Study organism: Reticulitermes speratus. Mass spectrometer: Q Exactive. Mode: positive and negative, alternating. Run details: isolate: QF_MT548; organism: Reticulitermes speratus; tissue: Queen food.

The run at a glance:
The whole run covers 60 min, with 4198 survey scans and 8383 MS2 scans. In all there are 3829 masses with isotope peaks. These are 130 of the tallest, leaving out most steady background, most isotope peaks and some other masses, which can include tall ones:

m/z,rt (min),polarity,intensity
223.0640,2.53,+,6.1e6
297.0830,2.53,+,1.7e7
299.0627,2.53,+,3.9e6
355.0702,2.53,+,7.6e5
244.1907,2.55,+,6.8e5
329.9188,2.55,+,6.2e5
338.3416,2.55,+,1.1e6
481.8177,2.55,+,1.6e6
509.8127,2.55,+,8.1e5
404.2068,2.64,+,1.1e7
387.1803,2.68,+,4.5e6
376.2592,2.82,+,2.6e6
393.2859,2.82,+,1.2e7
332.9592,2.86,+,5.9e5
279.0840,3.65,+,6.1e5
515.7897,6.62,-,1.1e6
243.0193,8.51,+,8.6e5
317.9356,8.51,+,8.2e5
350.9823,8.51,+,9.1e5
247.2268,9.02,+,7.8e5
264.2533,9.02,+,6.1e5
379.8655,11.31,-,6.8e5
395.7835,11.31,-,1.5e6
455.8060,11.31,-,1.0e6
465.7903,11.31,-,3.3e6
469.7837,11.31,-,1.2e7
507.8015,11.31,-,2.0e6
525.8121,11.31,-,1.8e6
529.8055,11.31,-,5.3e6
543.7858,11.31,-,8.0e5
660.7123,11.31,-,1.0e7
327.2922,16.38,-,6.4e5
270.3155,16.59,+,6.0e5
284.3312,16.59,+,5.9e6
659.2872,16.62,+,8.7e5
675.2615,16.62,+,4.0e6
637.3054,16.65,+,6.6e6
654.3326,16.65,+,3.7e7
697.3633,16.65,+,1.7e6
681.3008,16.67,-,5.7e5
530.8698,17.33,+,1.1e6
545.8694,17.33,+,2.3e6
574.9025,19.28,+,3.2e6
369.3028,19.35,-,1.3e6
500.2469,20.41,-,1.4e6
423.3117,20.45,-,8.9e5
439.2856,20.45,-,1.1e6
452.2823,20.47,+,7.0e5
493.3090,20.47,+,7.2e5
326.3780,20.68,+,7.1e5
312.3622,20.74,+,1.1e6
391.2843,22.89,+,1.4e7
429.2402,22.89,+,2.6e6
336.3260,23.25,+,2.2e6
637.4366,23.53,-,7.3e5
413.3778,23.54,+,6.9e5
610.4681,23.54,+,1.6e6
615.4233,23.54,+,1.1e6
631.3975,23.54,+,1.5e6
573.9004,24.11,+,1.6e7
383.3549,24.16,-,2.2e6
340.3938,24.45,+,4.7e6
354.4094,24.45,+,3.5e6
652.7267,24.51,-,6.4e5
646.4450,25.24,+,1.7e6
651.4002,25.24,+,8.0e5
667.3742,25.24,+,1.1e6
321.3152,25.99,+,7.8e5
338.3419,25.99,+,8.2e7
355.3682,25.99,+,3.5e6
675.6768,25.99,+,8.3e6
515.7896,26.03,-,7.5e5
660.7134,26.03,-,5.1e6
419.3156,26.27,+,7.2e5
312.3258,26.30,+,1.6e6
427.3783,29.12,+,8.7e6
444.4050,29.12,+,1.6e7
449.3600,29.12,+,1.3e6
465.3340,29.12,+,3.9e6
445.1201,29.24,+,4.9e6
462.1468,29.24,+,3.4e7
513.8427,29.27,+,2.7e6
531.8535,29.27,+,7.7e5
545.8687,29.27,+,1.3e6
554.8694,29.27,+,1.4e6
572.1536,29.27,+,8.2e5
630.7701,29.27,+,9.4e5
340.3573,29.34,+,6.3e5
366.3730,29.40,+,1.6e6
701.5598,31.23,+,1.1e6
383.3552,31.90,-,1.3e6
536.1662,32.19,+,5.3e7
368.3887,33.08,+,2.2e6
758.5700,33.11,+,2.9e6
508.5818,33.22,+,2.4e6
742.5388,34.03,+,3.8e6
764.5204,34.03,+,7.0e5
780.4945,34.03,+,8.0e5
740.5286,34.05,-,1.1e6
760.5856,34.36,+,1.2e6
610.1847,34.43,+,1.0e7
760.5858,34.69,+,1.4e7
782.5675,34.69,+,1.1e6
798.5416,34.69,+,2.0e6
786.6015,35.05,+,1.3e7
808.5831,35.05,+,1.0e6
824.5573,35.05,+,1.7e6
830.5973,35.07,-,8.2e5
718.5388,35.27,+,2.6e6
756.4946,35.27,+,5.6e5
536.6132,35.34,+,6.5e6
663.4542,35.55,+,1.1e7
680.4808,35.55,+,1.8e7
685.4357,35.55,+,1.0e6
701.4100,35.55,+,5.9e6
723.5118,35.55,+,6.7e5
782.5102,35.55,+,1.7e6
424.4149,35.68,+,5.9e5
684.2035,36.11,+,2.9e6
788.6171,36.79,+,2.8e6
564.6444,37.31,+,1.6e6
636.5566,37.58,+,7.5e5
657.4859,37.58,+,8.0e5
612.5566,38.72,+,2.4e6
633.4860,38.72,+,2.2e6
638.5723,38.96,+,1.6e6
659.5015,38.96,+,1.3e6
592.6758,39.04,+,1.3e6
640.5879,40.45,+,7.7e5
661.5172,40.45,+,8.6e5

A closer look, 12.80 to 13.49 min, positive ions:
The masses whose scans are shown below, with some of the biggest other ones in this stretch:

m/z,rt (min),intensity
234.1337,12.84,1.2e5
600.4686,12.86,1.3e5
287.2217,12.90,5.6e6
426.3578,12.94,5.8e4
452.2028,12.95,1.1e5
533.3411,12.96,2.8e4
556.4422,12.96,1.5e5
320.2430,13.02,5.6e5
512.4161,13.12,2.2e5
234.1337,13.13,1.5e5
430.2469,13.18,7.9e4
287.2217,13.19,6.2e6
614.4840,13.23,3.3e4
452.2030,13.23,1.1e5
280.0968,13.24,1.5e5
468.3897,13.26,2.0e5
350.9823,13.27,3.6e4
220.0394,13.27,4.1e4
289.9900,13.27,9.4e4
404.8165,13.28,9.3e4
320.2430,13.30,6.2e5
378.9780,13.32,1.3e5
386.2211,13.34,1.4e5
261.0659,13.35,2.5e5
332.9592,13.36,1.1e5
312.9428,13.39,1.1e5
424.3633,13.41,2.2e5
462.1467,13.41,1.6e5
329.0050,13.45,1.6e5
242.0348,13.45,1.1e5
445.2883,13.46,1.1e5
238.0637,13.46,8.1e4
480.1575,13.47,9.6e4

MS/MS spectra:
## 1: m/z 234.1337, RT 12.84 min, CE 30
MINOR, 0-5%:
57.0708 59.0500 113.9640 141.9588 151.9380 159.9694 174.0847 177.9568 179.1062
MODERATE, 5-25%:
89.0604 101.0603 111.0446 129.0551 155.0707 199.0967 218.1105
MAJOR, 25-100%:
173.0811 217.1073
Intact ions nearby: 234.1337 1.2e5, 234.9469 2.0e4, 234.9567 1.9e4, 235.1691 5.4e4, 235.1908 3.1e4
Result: Fragment formulas: 217.1073 C10H17O5+, 173.0811 C8H13O4+, 155.0707 C8H11O3+. The ion is C10H20NO5+.

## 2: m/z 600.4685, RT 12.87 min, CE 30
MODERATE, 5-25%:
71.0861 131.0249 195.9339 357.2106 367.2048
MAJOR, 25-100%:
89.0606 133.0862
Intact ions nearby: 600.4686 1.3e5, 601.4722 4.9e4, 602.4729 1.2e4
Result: Polidocanol, CCCCCCCCCCCCOCCOCCOCCOCCOCCOCCOCCOCCOCCO or a close isomer (C30H62O10, [M+NH4]+). Class: Organooxygen compounds.
Possible structures for C30H62O10 [M+NH4]+ (probability): Polidocanol, CCCCCCCCCCCCOCCOCCOCCOCCOCCOCCOCCOCCOCCO: 49% | CCCCCCCOCCOCCOCCOCCOCCOCCOCCOCCOCCOCCCCC: 10% | other: 41%

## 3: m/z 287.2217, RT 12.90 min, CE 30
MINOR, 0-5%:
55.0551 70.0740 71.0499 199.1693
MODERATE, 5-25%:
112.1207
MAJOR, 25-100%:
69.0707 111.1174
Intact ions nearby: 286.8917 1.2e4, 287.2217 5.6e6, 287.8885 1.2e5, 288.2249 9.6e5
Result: [M+H]+ of 2,2,4-Trimethyl-1,3-pentadienol diisobutyrate (C16H30O4); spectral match. CC(C)C(=O)OCC(C)(C)C(OC(=O)C(C)C)C(C)C. Class: Organic acids and derivatives > Carboxylic acids and derivatives.

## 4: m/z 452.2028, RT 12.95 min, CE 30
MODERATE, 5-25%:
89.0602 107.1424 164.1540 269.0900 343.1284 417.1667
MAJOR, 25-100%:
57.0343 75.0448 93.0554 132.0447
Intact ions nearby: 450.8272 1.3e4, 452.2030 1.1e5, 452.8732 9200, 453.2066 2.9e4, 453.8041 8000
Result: Assigned product ions: 417.1667 C21H25N2O7+, 132.0447 C8H6NO+, 93.0554 C3H9O3+, 89.0602 C4H9O2+, 75.0448 C3H7O2+, 57.0343 C3H5O+. Ion C21H30N3O8+, likely [M+NH4]+ of C21H26N2O8; structure open. Class: Benzene and substituted derivatives.
Possible structures for C21H26N2O8 [M+NH4]+ (probability): O=C(Nc1ccc(Cc2ccc(NC(=O)OCC(O)CO)cc2)cc1)OCC(O)CO (in silico): 21% | O=C(Nc1ccc(Cc2ccc(NC(=O)OC(CO)CO)cc2)cc1)OC(CO)CO: 6% | other: 73%

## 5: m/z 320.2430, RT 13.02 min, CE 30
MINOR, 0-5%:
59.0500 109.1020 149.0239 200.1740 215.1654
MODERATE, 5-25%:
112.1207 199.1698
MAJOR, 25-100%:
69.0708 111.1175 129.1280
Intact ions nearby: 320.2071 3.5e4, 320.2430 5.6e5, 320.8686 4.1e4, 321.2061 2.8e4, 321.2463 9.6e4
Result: Peaks explained: 199.1698 C12H23O2+, 129.1280 C8H17O+, 111.1175 C8H15+, 69.0708 C5H9+. Ion C16H34NO5+, likely [M+NH4]+ of C16H30O5; structure open.

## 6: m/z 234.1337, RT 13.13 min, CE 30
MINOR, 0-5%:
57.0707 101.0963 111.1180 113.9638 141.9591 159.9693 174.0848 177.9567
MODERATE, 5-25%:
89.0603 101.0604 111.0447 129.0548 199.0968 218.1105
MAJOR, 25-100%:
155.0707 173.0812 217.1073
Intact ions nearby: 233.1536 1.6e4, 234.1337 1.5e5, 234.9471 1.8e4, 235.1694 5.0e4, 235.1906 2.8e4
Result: Assigned product ions: 217.1073 C10H17O5+, 173.0812 C8H13O4+, 155.0707 C8H11O3+. The ion is C10H20NO5+.

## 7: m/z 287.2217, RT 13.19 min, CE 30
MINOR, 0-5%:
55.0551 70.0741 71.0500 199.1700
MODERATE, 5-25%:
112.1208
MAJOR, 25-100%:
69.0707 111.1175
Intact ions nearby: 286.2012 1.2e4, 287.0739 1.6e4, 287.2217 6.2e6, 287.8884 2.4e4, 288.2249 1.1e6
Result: Fragment formulas: 111.1175 C8H15+, 69.0707 C5H9+. 2,2,4-Trimethyl-1,3-pentadienol diisobutyrate, CC(C)C(=O)OCC(C)(C)C(OC(=O)C(C)C)C(C)C; C16H30O4, [M+H]+. No standard was run. Class: Carboxylic acids and derivatives.
Possible structures for C16H30O4 [M+H]+ (probability): 2,2,4-Trimethyl-1,3-pentadienol diisobutyrate, CC(C)C(=O)OCC(C)(C)C(OC(=O)C(C)C)C(C)C: 93% | other: 7%

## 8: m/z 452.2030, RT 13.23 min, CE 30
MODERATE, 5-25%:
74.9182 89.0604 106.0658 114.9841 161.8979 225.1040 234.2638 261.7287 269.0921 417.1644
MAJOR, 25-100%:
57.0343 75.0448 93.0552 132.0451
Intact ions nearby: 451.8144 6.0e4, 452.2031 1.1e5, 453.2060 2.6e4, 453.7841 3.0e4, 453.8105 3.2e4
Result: Assigned ions: 93.0552 C3H9O3+, 75.0448 C3H7O2+, 57.0343 C3H5O+. Ion C21H30N3O8+, likely [M+NH4]+ of C21H26N2O8; structure open. Class: Benzene and substituted derivatives.
Possible structures for C21H26N2O8 [M+NH4]+ (probability): O=C(Nc1ccc(Cc2ccc(NC(=O)OCC(O)CO)cc2)cc1)OCC(O)CO (in silico): 21% | O=C(Nc1ccc(Cc2ccc(NC(=O)OC(CO)CO)cc2)cc1)OC(CO)CO: 6% | other: 73%

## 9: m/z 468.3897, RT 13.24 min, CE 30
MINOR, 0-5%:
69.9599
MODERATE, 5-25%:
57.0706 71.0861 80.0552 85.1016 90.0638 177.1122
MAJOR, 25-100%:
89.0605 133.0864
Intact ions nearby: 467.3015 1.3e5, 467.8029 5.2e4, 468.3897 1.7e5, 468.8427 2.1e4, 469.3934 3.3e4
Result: Fragment formulas: 85.1016 C6H13+, 71.0861 C5H11+, 57.0706 C4H9+. [M+NH4]+ of C24H50O7; a weak lead is Hexaethylene glycol monododecyl ether, CCCCCCCCCCCCOCCOCCOCCOCCOCCOCCO or something close to it. Class: Organooxygen compounds.

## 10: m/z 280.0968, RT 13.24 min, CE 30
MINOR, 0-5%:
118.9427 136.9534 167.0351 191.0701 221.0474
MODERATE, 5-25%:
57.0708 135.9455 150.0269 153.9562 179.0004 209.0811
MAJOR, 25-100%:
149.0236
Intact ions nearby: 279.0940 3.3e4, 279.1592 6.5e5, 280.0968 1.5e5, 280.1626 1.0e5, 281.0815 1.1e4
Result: Ranked ion formulas (unconfirmed): C17H14NO3+, score 0.75. The first would be C17H13NO3 as [M+H]+. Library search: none.

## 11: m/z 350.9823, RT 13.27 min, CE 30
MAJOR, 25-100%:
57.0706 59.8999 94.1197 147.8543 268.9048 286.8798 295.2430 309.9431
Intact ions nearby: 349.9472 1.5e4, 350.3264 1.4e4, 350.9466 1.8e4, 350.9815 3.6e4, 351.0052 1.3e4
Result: Reads as inorganic or metal-containing ion. The spectrum may be mixed.

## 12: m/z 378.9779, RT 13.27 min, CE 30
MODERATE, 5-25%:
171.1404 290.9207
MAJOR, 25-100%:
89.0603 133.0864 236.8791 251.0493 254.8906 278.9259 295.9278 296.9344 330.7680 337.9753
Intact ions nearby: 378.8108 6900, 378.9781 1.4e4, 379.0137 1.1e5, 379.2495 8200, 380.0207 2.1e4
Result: Reads as inorganic or metal-containing ion. The spectrum may be mixed.

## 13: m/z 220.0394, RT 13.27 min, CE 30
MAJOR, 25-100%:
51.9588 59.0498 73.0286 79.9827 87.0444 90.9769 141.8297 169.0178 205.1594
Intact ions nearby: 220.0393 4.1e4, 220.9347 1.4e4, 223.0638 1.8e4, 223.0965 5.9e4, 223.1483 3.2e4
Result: Probably not a sample metabolite as such: iron adduct ion, FeC7H16O4+. This scan alone may not settle the call.

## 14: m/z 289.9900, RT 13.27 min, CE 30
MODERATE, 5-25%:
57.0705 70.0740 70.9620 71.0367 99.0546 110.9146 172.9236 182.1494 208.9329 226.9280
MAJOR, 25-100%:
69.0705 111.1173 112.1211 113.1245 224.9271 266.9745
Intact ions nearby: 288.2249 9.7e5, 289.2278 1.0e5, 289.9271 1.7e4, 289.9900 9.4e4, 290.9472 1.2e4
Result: Formula: undetermined. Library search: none. The spectrum may be mixed.

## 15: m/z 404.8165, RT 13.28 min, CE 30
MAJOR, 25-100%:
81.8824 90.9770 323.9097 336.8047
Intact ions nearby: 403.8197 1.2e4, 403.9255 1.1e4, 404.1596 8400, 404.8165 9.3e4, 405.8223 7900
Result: Reads as inorganic or metal-containing ion.

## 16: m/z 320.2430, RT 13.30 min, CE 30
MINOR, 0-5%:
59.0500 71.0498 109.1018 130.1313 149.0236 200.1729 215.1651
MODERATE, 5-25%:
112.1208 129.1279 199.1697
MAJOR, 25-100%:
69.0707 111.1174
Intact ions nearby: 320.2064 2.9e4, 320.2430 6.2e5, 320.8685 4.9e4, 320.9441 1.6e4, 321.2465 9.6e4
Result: Peaks explained: 111.1174 C8H15+, 69.0707 C5H9+. Ion C16H34NO5+, likely [M+NH4]+ of C16H30O5; structure open.

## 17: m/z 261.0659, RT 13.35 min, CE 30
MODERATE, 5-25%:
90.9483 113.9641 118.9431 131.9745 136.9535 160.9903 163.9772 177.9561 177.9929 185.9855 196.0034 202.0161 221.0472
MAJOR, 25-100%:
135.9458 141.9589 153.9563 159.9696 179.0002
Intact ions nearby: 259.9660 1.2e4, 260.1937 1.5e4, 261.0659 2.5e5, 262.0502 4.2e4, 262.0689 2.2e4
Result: Probably not a sample metabolite as such: iron adduct ion, FeC9H19NO4+.

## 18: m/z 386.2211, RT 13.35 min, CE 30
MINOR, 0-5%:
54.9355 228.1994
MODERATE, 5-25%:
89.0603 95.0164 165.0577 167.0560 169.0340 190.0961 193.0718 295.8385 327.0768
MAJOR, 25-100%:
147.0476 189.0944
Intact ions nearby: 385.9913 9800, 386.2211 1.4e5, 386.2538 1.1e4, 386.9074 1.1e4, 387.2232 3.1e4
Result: Ranked ion formulas (unconfirmed): C16H36NO7S+, score 0.22. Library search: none.

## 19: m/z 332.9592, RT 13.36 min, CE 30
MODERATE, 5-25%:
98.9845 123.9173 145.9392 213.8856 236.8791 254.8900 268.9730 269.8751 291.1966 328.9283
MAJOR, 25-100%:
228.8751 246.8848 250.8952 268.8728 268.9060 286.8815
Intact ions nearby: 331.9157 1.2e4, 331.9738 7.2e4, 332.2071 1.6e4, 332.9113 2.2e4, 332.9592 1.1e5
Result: Reads as inorganic or metal-containing ion.

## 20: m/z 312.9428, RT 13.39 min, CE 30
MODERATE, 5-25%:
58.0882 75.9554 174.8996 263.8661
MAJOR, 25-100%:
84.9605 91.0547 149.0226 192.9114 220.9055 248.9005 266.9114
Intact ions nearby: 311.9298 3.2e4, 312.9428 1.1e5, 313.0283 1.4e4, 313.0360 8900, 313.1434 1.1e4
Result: Reads as inorganic or metal-containing ion.

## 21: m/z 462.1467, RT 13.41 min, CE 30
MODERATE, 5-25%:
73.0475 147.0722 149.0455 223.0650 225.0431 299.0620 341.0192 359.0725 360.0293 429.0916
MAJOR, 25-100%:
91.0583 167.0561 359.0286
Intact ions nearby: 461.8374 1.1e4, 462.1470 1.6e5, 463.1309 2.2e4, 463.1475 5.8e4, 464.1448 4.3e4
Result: Reads as siloxane background ion.

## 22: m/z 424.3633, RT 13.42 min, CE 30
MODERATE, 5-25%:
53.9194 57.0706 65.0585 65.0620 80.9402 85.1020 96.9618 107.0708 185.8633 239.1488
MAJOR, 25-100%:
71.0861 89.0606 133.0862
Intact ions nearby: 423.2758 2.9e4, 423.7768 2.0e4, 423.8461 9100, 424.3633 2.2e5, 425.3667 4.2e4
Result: Fragments: 239.1488 C10H23O6+, 71.0861 C5H11+, 57.0706 C4H9+. [M+NH4]+ of C22H46O6; a weak lead is Laureth-5, CCCCCCCCCCCCOCCOCCOCCOCCOCCO or something close to it. Class: Organooxygen compounds.

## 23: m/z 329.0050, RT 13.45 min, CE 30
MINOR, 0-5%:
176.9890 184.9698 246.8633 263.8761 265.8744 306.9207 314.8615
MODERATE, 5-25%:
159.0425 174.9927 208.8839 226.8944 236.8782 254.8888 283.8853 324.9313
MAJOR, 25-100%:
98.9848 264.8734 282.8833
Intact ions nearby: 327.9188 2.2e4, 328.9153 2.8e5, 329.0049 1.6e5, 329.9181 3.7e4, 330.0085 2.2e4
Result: Reads as inorganic or metal-containing ion. The spectrum may be mixed.

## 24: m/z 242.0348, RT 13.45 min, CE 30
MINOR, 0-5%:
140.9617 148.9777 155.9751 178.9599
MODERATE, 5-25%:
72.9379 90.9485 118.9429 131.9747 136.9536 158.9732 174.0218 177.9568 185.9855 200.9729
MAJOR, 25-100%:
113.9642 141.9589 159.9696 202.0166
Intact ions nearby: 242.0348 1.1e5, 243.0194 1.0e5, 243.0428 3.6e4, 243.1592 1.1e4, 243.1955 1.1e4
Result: Reads as inorganic or metal-containing ion.

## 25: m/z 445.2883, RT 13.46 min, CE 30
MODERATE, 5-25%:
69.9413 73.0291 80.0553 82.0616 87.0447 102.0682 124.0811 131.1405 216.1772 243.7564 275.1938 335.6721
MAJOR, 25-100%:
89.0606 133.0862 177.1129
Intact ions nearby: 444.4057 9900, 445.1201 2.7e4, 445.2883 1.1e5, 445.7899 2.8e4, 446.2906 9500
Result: Formula: undetermined. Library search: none.

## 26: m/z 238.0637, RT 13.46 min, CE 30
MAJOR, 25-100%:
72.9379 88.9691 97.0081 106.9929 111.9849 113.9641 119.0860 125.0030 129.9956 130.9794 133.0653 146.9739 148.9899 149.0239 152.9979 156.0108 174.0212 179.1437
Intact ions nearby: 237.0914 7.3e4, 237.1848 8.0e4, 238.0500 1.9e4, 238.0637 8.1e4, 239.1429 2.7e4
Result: Formula: undetermined. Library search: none.

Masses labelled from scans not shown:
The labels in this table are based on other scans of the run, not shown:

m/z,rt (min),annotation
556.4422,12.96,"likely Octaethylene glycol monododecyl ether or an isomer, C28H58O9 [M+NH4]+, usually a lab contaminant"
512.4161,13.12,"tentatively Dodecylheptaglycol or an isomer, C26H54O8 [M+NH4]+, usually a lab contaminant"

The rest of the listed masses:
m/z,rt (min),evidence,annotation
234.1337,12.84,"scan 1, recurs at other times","C10H20NO5+ (perhaps background, or a peak's tail)"
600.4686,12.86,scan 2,"Polidocanol or an isomer, C30H62O10 [M+NH4]+, usually a lab contaminant"
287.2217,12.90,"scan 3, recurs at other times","putatively 2,2,4-Trimethyl-1,3-pentadienol diisobutyrate, C16H30O4 [M+H]+, usually a lab contaminant (perhaps background, or a peak's tail)"
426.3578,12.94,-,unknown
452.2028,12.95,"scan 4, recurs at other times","probably C21H26N2O8 [M+NH4]+ (perhaps background, or a peak's tail)"
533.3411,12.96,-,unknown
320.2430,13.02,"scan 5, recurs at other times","probably C16H30O5 [M+NH4]+ (perhaps background, or a peak's tail)"
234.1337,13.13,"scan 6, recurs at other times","C10H20NO5+ (perhaps background, or a peak's tail)"
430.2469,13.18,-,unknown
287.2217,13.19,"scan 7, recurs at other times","2,2,4-Trimethyl-1,3-pentadienol diisobutyrate, C16H30O4 [M+H]+, usually a lab contaminant (perhaps background, or a peak's tail)"
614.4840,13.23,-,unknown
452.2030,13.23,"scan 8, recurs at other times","probably C21H26N2O8 [M+NH4]+ (perhaps background, or a peak's tail)"
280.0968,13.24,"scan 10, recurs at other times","unknown (perhaps background, or a peak's tail)"
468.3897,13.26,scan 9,"tentatively Hexaethylene glycol monododecyl ether or an isomer, C24H50O7 [M+NH4]+, usually a lab contaminant"
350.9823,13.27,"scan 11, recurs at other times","probably an inorganic or metal-containing ion (perhaps background, or a peak's tail)"
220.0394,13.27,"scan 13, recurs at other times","probably an iron adduct ion (perhaps background, or a peak's tail)"
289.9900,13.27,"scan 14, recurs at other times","unknown (perhaps background, or a peak's tail)"
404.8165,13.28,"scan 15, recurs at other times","probably an inorganic or metal-containing ion (perhaps background, or a peak's tail)"
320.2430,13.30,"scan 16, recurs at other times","probably C16H30O5 [M+NH4]+ (perhaps background, or a peak's tail)"
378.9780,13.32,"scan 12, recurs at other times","probably an inorganic or metal-containing ion (perhaps background, or a peak's tail)"
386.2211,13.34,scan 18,unknown
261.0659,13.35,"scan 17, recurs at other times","probably an iron adduct ion (perhaps background, or a peak's tail)"
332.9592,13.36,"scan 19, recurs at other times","probably an inorganic or metal-containing ion (perhaps background, or a peak's tail)"
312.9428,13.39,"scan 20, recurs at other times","probably an inorganic or metal-containing ion (perhaps background, or a peak's tail)"
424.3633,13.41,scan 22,"tentatively Laureth-5 or an isomer, C22H46O6 [M+NH4]+, usually a lab contaminant"
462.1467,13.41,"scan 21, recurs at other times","probably a siloxane background ion (perhaps background, or a peak's tail)"
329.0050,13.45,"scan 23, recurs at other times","probably an inorganic or metal-containing ion (perhaps background, or a peak's tail)"
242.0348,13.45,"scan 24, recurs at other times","probably an inorganic or metal-containing ion (perhaps background, or a peak's tail)"
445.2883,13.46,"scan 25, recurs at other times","unknown (perhaps background, or a peak's tail)"
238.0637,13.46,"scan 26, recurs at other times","unknown (perhaps background, or a peak's tail)"
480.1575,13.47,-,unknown